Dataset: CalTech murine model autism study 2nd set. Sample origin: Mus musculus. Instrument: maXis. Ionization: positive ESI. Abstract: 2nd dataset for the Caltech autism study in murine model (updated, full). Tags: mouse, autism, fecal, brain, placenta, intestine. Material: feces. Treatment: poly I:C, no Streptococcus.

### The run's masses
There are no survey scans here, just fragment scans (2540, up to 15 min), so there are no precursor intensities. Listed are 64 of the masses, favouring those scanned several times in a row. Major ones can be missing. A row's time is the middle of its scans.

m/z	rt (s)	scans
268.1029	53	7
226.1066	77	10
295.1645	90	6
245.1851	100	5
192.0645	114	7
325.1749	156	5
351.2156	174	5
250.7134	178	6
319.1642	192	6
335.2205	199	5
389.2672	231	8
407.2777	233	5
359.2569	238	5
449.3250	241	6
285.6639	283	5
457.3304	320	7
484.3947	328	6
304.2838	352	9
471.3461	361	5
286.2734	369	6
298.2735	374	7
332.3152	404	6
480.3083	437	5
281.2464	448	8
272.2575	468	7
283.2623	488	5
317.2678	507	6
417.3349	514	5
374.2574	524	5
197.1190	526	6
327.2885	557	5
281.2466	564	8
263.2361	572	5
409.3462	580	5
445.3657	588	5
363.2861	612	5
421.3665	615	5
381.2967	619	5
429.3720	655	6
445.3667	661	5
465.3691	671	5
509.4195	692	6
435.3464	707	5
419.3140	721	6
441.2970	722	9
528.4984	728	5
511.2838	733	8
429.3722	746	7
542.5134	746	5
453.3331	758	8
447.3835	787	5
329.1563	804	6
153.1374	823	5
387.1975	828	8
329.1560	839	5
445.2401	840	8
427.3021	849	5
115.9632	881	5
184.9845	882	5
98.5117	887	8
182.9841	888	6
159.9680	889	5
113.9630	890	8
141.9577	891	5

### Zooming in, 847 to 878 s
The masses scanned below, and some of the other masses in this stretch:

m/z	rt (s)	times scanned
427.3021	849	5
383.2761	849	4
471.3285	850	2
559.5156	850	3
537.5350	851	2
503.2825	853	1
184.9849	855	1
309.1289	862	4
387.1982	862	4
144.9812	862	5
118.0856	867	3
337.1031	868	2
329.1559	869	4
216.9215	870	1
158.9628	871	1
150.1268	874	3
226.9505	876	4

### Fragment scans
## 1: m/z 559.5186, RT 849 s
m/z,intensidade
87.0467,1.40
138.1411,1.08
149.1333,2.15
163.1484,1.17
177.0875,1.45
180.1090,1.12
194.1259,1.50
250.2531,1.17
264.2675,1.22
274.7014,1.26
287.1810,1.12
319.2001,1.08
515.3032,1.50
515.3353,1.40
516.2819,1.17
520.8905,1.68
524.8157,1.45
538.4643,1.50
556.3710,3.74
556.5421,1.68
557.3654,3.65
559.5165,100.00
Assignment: Tentative composition C34H68N2NaO2+. Another ion of the same compound would help confirm this.

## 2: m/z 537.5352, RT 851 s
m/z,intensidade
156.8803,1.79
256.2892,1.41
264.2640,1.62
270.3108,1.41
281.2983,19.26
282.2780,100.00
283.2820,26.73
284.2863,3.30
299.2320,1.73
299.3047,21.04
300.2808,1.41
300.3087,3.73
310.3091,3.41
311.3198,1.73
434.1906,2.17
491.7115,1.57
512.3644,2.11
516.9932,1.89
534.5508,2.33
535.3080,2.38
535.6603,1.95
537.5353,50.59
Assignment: Tentatively N-[2-(hexadecanoylamino)ethyl]hexadecanamide, CCCCCCCCCCCCCCCC(=O)NCCNC(=O)CCCCCCCCCCCCCCC or a related isomer (C34H68N2O2, [M+H]+). A better scan would help confirm this. Confidence 0.62.
Annotated peaks:
- 537.5353 = C34H69N2O2+ (precursor)
- 299.3047 = C18H39N2O+
- 282.2780 = C18H36NO+

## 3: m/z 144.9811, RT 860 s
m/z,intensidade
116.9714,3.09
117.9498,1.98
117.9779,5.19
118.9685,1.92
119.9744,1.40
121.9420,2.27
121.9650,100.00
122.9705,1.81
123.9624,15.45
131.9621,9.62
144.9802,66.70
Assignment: Reads as inorganic or metal-containing ion. Confidence 0.80.

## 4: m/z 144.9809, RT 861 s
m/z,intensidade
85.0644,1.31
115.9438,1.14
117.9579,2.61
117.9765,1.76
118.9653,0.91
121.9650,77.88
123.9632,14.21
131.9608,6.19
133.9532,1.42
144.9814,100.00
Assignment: Reads as inorganic or metal-containing ion. Confidence 0.80.

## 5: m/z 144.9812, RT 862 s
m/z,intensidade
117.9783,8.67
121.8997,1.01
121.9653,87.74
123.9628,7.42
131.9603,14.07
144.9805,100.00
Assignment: Reads as inorganic or metal-containing ion. Confidence 0.80.

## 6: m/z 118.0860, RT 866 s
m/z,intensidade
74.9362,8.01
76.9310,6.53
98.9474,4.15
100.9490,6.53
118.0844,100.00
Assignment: Composition C5H12NO2+; not identified further.

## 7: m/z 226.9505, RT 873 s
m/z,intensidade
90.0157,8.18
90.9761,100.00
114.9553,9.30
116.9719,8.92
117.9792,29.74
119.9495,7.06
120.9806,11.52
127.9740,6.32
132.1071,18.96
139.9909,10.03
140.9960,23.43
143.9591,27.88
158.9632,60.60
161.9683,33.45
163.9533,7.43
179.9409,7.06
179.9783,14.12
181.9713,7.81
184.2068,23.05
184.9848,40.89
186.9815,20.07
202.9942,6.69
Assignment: Reads as salt cluster ion. Confidence 0.80.

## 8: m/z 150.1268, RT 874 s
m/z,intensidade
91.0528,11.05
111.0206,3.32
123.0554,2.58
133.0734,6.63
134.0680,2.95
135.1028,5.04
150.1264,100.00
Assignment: Composition C10H16N+; not identified further. A better scan would help confirm this. Confidence 0.97.
Annotated peaks:
- 150.1264 = C10H16N+ (precursor)
- 135.1028 = C9H13N+•
- 91.0528 = C7H7+

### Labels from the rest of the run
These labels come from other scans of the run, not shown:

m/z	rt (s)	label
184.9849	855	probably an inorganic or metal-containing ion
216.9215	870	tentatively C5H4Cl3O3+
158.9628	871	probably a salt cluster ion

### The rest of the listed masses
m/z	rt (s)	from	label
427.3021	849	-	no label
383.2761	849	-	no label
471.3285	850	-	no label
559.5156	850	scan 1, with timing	probably [M+Na]+ of the molecule that gives 537.5350 (tentatively N-[2-(hexadecanoylamino)ethyl]hexadecanamide or an isomer), usually a lab contaminant
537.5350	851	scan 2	tentatively N-[2-(hexadecanoylamino)ethyl]hexadecanamide or an isomer, C34H68N2O2 [M+H]+, usually a lab contaminant
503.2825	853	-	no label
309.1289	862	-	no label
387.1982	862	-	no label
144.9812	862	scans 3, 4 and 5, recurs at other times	probably an inorganic or metal-containing ion (perhaps background, or a peak's tail)
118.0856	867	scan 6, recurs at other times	probably C5H12NO2+ (perhaps background, or a peak's tail)
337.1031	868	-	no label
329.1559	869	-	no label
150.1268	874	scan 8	probably C10H16N+
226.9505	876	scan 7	probably a salt cluster ion

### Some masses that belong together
- At 851 s, 2 masses probably come from one molecule, tentatively N-[2-(hexadecanoylamino)ethyl]hexadecanamide or an isomer (C34H68N2O2), usually a lab contaminant: 537.5350 [M+H]+ and 559.5156 [M+Na]+.